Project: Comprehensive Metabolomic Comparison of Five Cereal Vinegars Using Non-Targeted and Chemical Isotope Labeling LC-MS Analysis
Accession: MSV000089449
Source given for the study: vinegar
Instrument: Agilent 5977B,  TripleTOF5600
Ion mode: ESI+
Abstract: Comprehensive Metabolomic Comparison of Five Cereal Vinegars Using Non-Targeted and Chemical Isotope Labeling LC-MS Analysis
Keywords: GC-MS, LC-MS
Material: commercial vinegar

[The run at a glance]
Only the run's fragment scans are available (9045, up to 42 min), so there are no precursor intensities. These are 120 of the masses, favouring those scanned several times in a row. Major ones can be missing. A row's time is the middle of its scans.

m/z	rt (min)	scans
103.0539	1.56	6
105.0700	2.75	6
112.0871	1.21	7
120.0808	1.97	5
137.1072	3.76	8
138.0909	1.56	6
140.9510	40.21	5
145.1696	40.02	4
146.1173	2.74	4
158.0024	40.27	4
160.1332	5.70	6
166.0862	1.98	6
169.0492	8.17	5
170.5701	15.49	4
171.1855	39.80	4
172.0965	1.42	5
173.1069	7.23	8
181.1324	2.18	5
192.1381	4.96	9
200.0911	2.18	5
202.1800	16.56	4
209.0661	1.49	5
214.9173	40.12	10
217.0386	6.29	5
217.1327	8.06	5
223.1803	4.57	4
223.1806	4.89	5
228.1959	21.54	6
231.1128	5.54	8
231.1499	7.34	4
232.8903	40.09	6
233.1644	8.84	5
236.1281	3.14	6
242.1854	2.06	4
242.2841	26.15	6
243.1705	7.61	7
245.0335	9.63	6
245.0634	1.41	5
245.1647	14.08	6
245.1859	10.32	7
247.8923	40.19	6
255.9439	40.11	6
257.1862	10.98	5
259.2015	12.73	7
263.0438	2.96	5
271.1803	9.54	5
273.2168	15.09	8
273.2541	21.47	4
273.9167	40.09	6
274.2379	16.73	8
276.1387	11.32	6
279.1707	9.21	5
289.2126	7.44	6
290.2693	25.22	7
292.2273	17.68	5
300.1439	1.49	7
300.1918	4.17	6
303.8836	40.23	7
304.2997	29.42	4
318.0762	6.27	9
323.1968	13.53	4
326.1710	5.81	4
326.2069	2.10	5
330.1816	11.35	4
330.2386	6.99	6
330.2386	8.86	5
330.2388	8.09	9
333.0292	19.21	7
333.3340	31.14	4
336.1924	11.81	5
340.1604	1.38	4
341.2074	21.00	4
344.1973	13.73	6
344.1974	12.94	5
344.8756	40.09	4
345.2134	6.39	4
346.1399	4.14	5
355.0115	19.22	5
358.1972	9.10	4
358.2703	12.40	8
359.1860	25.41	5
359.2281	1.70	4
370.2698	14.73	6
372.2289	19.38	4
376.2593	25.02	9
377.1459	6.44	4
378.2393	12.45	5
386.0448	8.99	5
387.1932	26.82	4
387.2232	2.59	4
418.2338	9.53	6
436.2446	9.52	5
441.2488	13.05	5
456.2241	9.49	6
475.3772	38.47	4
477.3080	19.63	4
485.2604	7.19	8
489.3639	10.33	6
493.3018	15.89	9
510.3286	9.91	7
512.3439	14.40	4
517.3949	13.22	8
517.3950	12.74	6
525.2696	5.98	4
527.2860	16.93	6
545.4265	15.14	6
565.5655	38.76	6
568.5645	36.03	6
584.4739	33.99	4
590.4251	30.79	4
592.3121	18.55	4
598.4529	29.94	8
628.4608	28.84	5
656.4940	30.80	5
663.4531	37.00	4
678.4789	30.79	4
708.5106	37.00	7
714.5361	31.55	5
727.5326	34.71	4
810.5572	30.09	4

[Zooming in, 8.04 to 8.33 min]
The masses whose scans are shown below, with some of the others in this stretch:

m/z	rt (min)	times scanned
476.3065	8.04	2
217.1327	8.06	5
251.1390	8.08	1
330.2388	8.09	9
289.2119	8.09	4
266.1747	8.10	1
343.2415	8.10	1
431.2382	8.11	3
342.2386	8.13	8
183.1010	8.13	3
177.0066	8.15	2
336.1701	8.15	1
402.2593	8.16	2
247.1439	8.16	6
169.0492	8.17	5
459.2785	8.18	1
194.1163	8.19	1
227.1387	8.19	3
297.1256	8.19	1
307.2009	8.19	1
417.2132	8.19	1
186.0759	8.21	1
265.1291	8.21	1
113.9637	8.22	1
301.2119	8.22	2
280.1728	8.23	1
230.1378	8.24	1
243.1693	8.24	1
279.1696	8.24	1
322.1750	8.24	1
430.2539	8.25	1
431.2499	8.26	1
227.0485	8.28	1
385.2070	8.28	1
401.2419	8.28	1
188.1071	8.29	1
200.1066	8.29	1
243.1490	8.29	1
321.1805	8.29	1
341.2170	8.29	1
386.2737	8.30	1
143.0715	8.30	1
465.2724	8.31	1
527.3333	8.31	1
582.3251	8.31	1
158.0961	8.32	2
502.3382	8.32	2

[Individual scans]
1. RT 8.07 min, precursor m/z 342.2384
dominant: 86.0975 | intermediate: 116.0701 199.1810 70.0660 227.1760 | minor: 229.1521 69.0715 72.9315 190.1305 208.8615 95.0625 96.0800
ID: Tentatively Ile-Ile-Pro, CCC(C)C(N)C(=O)NC(C(=O)N1CCCC1C(=O)O)C(C)CC or a related isomer (C17H31N3O4, [M+H]+). Class: Carboxylic acids and derivatives.
Chance of each structure for C17H31N3O4 [M+H]+: Ile-Ile-Pro, CCC(C)C(N)C(=O)NC(C(=O)N1CCCC1C(=O)O)C(C)CC (0.13); Ile-Leu-Pro, CCC(C)C(N)C(=O)NC(CC(C)C)C(=O)N1CCCC1C(=O)O (0.08); Leu-Ile-Pro, CCC(C)C(NC(=O)C(N)CC(C)C)C(=O)N1CCCC1C(=O)O (0.05); Leu-Leu-Pro, CC(C)CC(N)C(=O)NC(CC(C)C)C(=O)N1CCCC1C(=O)O (0.05); not listed (0.69)
Peak formulas, by exact mass: 227.1760 C12H23N2O2+; 199.1810 C11H23N2O+; 116.0701 C5H10NO2+; 86.0975 C5H12N+; 70.0660 C4H8N+

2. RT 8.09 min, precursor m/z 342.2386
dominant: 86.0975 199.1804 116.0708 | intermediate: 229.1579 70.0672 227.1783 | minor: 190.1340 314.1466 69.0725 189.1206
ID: Tentatively Ile-Ile-Pro, CCC(C)C(N)C(=O)NC(C(=O)N1CCCC1C(=O)O)C(C)CC or a related isomer (C17H31N3O4, [M+H]+). Class: Carboxylic acids and derivatives.
Chance of each structure for C17H31N3O4 [M+H]+: Ile-Ile-Pro, CCC(C)C(N)C(=O)NC(C(=O)N1CCCC1C(=O)O)C(C)CC (0.13); Ile-Leu-Pro, CCC(C)C(N)C(=O)NC(CC(C)C)C(=O)N1CCCC1C(=O)O (0.08); Leu-Ile-Pro, CCC(C)C(NC(=O)C(N)CC(C)C)C(=O)N1CCCC1C(=O)O (0.05); Leu-Leu-Pro, CC(C)CC(N)C(=O)NC(CC(C)C)C(=O)N1CCCC1C(=O)O (0.05); not listed (0.69)
Peak formulas, by exact mass: 199.1804 C11H23N2O+; 116.0708 C5H10NO2+; 86.0975 C5H12N+

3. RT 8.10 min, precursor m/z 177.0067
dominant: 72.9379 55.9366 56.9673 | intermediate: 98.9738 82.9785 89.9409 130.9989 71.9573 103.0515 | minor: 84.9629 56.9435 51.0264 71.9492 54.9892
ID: Likely inorganic or metal-containing ion.

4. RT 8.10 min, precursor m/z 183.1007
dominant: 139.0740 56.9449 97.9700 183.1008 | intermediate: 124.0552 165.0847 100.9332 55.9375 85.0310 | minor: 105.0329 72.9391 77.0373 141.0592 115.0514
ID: The ion is C10H15O3+. This scan alone may not settle the call. Much of the strong signal is not assigned to this ion.

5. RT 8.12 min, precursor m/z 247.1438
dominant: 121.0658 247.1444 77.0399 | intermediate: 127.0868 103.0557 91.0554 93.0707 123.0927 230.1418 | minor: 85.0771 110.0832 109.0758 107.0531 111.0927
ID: The ion is C14H19N2O2+.
Peak formulas, by exact mass: 247.1444 C14H19N2O2+ precursor; 230.1418 C14H18N2O+•; 127.0868 C6H11N2O+; 123.0927 C7H11N2+; 121.0658 C8H9O+; 111.0927 C6H11N2+; 109.0758 C6H9N2+; 93.0707 C7H9+; 91.0554 C7H7+; 85.0771 C4H9N2+; 77.0399 C6H5+

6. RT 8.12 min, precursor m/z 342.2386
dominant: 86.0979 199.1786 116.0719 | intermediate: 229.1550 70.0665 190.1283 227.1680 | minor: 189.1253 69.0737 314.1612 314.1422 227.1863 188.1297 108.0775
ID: Tentative composition C17H32N3O4+. This ion alone may not settle the call.

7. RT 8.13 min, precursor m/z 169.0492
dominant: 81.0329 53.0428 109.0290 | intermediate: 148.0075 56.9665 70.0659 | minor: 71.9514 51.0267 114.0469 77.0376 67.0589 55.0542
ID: Precursor loses C2H4O2 to 109.0290. By mass alone: 109.0290 C6H5O2+.

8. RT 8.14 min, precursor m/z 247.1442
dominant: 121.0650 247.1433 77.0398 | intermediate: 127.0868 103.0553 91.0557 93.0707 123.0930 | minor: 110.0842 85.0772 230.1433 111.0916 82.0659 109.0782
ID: The ion is C14H19N2O2+.
Peak formulas, by exact mass: 247.1433 C14H19N2O2+ precursor; 230.1433 C14H18N2O+•; 127.0868 C6H11N2O+; 123.0930 C7H11N2+; 121.0650 C8H9O+; 111.0916 C6H11N2+; 103.0553 C8H7+; 93.0707 C7H9+; 85.0772 C4H9N2+; 82.0659 C5H8N+; 77.0398 C6H5+

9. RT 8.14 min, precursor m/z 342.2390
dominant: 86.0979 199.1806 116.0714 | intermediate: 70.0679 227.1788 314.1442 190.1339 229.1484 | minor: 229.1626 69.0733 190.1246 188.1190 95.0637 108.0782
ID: Tentative composition C17H32N3O4+. This ion alone may not settle the call. Much of the strong signal is not assigned to this ion.

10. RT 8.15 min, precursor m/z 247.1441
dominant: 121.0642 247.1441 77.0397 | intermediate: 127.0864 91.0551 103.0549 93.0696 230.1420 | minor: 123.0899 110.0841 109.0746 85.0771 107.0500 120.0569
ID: The ion is C14H19N2O2+.
Peak formulas, by exact mass: 247.1441 C14H19N2O2+ precursor; 230.1420 C14H18N2O+•; 127.0864 C6H11N2O+; 121.0642 C8H9O+; 107.0500 C7H7O+; 103.0549 C8H7+; 93.0696 C7H9+; 91.0551 C7H7+; 85.0771 C4H9N2+; 77.0397 C6H5+

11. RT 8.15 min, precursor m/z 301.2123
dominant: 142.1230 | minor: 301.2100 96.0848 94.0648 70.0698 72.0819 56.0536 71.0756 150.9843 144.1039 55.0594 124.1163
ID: C15H29N2O4+; most likely C15H28N2O4 as [M+H]+. No structure assigned. Class: Carboxylic acids and derivatives.
Peak formulas, by exact mass: 301.2100 C15H29N2O4+ precursor; 142.1230 C8H16NO+; 94.0648 C6H8N+; 72.0819 C4H10N+

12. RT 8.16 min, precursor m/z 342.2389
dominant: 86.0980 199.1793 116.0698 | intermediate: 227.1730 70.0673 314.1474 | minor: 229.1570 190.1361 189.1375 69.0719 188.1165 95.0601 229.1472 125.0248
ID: Tentative composition C17H32N3O4+. This ion alone may not settle the call. Much of the strong signal is not assigned to this ion.

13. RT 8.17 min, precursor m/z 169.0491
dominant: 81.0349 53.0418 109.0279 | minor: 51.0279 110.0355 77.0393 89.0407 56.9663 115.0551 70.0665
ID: Precursor loses C2H4O2 to 109.0279. By mass alone: 77.0393 C6H5+.

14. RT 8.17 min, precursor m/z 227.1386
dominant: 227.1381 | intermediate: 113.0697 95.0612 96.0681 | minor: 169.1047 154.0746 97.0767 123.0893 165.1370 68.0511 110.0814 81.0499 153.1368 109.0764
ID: Tentative composition C11H19N2O3+. The call may need more than this one scan.

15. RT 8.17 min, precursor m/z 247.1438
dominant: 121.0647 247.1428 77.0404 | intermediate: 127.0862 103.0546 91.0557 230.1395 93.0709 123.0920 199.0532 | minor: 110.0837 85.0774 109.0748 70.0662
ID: The ion is C14H19N2O2+.
Peak formulas, by exact mass: 247.1428 C14H19N2O2+ precursor; 127.0862 C6H11N2O+; 123.0920 C7H11N2+; 121.0647 C8H9O+; 103.0546 C8H7+; 93.0709 C7H9+; 70.0662 C4H8N+

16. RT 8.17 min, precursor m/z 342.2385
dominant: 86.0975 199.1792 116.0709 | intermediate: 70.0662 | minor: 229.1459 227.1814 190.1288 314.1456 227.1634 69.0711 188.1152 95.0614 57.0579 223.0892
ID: Tentatively Ile-Ile-Pro, CCC(C)C(N)C(=O)NC(C(=O)N1CCCC1C(=O)O)C(C)CC or a related isomer (C17H31N3O4, [M+H]+). Class: Carboxylic acids and derivatives.
Chance of each structure for C17H31N3O4 [M+H]+: Ile-Ile-Pro, CCC(C)C(N)C(=O)NC(C(=O)N1CCCC1C(=O)O)C(C)CC (0.12); Ile-Leu-Pro, CCC(C)C(N)C(=O)NC(CC(C)C)C(=O)N1CCCC1C(=O)O (0.08); Leu-Ile-Pro, CCC(C)C(NC(=O)C(N)CC(C)C)C(=O)N1CCCC1C(=O)O (0.05); Leu-Leu-Pro, CC(C)CC(N)C(=O)NC(CC(C)C)C(=O)N1CCCC1C(=O)O (0.05); not listed (0.70)
Peak formulas, by exact mass: 229.1459 C15H19NO+•; 116.0709 C5H10NO2+; 86.0975 C5H12N+; 70.0662 C4H8N+; 69.0711 C5H9+

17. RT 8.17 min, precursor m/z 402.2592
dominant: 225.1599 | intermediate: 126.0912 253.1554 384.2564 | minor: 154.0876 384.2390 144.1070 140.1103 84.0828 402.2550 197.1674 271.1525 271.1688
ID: Tentative composition C19H36N3O6+.
Peak formulas, by exact mass: 253.1554 C13H21N2O3+; 225.1599 C12H21N2O2+; 154.0876 C8H12NO2+; 126.0912 C7H12NO+

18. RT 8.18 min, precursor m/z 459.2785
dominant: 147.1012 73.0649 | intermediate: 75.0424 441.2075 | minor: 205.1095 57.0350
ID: C20H43O11+; most likely C20H42O11 as [M+H]+. No structure assigned.
Peak formulas, by exact mass: 147.1012 C7H15O3+; 73.0649 C4H9O+

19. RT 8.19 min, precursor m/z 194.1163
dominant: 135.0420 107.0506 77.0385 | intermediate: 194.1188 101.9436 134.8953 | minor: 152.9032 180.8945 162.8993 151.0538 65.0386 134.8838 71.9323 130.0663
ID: By mass alone: 77.0385 C6H5+, 65.0386 C5H5+.

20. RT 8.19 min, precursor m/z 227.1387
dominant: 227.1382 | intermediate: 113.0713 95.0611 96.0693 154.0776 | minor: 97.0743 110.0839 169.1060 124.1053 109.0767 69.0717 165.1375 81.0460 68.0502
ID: Tentative composition C11H19N2O3+. The call may need more than this one scan.
Chance of each structure for C11H18N2O3 [M+H]+: CC(C)C(NC(=O)C1=NCCCC1)C(=O)O (in silico) (0.12); not listed (0.88)
Peak formulas, by exact mass: 227.1382 C11H19N2O3+ precursor; 113.0713 C5H9N2O+; 109.0767 C6H9N2+; 95.0611 C5H7N2+; 81.0460 C4H5N2+; 68.0502 C4H6N+

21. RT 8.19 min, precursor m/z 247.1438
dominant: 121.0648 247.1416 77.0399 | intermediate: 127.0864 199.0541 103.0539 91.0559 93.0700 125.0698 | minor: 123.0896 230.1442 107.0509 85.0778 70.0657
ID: By mass alone: 103.0539 C8H7+, 93.0700 C7H9+, 77.0399 C6H5+, 70.0657 C4H8N+.

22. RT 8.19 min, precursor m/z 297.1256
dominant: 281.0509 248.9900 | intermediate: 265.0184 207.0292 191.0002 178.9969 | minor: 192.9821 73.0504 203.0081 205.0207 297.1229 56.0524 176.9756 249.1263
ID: Likely siloxane background ion.

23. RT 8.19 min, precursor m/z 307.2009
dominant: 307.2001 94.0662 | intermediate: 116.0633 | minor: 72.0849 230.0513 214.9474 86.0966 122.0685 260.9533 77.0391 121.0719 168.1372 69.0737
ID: By mass alone: 94.0662 C6H8N+, 86.0966 C5H12N+, 77.0391 C6H5+. Possible markers: 86.0966 (leucine or isoleucine immonium). Tentative formulas, best first: C17H27N2O3+ 0.38.

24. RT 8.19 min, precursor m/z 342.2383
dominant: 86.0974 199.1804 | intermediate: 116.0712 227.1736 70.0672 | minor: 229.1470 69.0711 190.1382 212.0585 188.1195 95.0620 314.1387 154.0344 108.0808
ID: Tentatively Ile-Ile-Pro, CCC(C)C(N)C(=O)NC(C(=O)N1CCCC1C(=O)O)C(C)CC or a related isomer (C17H31N3O4, [M+H]+). Class: Carboxylic acids and derivatives.
Chance of each structure for C17H31N3O4 [M+H]+: Ile-Ile-Pro, CCC(C)C(N)C(=O)NC(C(=O)N1CCCC1C(=O)O)C(C)CC (0.13); Ile-Leu-Pro, CCC(C)C(N)C(=O)NC(CC(C)C)C(=O)N1CCCC1C(=O)O (0.08); Leu-Ile-Pro, CCC(C)C(NC(=O)C(N)CC(C)C)C(=O)N1CCCC1C(=O)O (0.05); Leu-Leu-Pro, CC(C)CC(N)C(=O)NC(CC(C)C)C(=O)N1CCCC1C(=O)O (0.05); not listed (0.69)
Peak formulas, by exact mass: 229.1470 C15H19NO+•; 199.1804 C11H23N2O+; 116.0712 C5H10NO2+; 86.0974 C5H12N+; 69.0711 C5H9+

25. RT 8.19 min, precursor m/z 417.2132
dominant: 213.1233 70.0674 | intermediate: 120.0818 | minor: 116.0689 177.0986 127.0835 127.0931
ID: C21H29N4O5+; most likely C21H28N4O5 as [M+H]+. No structure assigned.
Chance of each structure for C21H28N4O5 [M+H]+: NCC(=O)NC(Cc1ccccc1)C(=O)N1CCCC1C(=O)N1CCCC1C(=O)O (in silico) (0.12); NC(Cc1ccccc1)C(=O)NCC(=O)N1CCCC1C(=O)N1CCCC1C(=O)O (in silico) (0.04); not listed (0.84)
Peak formulas, by exact mass: 213.1233 C10H17N2O3+; 177.0986 C5H13N4O3+; 120.0818 C8H10N+

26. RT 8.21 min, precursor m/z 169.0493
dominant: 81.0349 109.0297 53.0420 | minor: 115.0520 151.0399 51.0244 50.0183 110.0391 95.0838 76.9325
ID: Precursor loses H2O to 151.0399, C2H4O2 to 109.0297. By mass alone: 109.0297 C6H5O2+.

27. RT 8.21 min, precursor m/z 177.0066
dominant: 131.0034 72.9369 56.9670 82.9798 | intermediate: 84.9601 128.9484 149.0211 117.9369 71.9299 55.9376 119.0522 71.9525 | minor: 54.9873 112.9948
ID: Likely inorganic or metal-containing ion.

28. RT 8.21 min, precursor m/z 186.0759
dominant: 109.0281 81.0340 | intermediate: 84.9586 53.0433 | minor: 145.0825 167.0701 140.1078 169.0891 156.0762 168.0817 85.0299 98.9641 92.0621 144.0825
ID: The ion is C8H12NO4+. This ion alone may not settle the call.
Peak formulas, by exact mass: 109.0281 C6H5O2+ loss of C2H7NO2; 81.0340 C5H5O+

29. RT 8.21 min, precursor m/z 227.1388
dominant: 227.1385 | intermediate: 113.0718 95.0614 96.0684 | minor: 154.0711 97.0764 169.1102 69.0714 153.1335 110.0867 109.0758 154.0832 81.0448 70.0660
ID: Tentative composition C11H19N2O3+. The call may need more than this one scan.
Chance of each structure for C11H18N2O3 [M+H]+: CCC(C)C1NC(=O)C2C(O)CCN2C1=O (0.06); CCC(C)C1NC(=O)C2CCC(O)N2C1=O (0.03); cyclo(2-Hydroxy-Pro-Leu), CC(C)CC1NC(=O)C2(O)CCCN2C1=O (0.03); Staphyloamide A, CCC(C)C1NC(=O)C2(O)CCCN2C1=O (0.03); not listed (0.85)
Peak formulas, by exact mass: 227.1385 C11H19N2O3+ precursor; 113.0718 C5H9N2O+; 109.0758 C6H9N2+; 97.0764 C5H9N2+; 95.0614 C5H7N2+; 81.0448 C4H5N2+; 70.0660 C4H8N+

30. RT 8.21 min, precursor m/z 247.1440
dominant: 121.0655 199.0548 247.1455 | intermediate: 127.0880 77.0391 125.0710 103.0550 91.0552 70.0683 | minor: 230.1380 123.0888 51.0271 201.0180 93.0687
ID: By mass alone: 121.0655 C8H9O+, 103.0550 C8H7+, 91.0552 C7H7+, 77.0391 C6H5+. Possible markers: 91.0552 (benzyl or tropylium).

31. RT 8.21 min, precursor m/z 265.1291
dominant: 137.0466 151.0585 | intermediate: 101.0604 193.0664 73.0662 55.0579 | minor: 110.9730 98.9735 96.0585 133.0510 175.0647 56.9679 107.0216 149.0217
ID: By mass alone: 101.0604 C5H9O2+. Tentative formulas, best first: C12H25O2S2+ 0.15.

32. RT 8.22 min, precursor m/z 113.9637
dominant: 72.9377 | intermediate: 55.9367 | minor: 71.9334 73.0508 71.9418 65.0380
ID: Likely inorganic or metal-containing ion.

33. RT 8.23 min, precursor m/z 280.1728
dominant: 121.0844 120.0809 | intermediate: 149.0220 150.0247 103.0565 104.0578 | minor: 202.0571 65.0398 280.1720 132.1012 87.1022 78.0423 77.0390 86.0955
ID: The ion is C15H23N2O3+. What was isolated is the M+1 isotope of that ion.

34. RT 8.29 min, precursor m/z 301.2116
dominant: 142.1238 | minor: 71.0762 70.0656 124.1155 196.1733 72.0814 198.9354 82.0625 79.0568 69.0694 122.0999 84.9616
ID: C15H29N2O4+; most likely C15H28N2O4 as [M+H]+. No structure assigned. This scan alone may not settle the call.
Peak formulas, by exact mass: 142.1238 C8H16NO+; 72.0814 C4H10N+; 70.0656 C4H8N+; 69.0694 C5H9+

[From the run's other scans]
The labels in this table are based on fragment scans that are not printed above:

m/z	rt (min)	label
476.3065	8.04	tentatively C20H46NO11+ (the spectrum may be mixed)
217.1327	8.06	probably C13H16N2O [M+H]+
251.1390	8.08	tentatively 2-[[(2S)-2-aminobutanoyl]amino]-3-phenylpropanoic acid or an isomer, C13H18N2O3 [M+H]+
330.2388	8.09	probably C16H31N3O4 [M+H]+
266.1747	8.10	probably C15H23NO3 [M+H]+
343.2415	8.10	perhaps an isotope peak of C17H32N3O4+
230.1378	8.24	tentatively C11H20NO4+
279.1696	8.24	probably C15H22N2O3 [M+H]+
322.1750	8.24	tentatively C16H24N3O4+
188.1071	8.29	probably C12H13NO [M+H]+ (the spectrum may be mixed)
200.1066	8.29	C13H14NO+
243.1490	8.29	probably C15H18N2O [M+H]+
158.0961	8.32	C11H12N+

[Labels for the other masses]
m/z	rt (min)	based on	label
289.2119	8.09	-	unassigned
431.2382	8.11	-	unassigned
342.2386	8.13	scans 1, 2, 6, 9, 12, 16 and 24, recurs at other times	tentatively Ile-Ile-Pro or an isomer, C17H31N3O4 [M+H]+ (perhaps background, or a peak's tail)
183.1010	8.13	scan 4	probably C10H15O3+ (the spectrum may be mixed)
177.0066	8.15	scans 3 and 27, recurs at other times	probably an inorganic or metal-containing ion (perhaps background, or a peak's tail)
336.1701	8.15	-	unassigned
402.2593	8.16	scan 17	tentatively C19H36N3O6+
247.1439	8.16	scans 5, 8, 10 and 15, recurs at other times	C14H19N2O2+ (perhaps background, or a peak's tail)
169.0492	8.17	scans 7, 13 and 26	unassigned
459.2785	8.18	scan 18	probably C20H42O11 [M+H]+
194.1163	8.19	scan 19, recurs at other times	unassigned (perhaps background, or a peak's tail)
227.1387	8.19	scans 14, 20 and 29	tentatively C11H19N2O3+
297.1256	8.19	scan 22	probably a siloxane background ion
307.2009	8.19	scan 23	unassigned
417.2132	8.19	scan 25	probably C21H28N4O5 [M+H]+
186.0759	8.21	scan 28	probably C8H12NO4+
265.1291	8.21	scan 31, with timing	probably [M+Na]+ of the molecule that gives 243.1490 (C15H18N2O)
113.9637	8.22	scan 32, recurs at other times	probably an inorganic or metal-containing ion (perhaps background, or a peak's tail)
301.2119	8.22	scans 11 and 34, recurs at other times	probably C15H28N2O4 [M+H]+ (perhaps background, or a peak's tail)
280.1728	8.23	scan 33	perhaps an isotope peak of C15H23N2O3+
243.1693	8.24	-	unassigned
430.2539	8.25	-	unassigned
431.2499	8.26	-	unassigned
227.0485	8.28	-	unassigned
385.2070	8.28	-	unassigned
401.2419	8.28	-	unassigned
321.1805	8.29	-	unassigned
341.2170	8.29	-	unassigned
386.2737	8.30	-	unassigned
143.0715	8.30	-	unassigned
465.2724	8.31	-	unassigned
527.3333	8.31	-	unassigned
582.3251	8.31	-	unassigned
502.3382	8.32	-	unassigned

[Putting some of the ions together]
- At 8.29 min, 2 masses probably come from one molecule, C15H18N2O: 243.1490 [M+H]+ and 265.1291 [M+Na]+.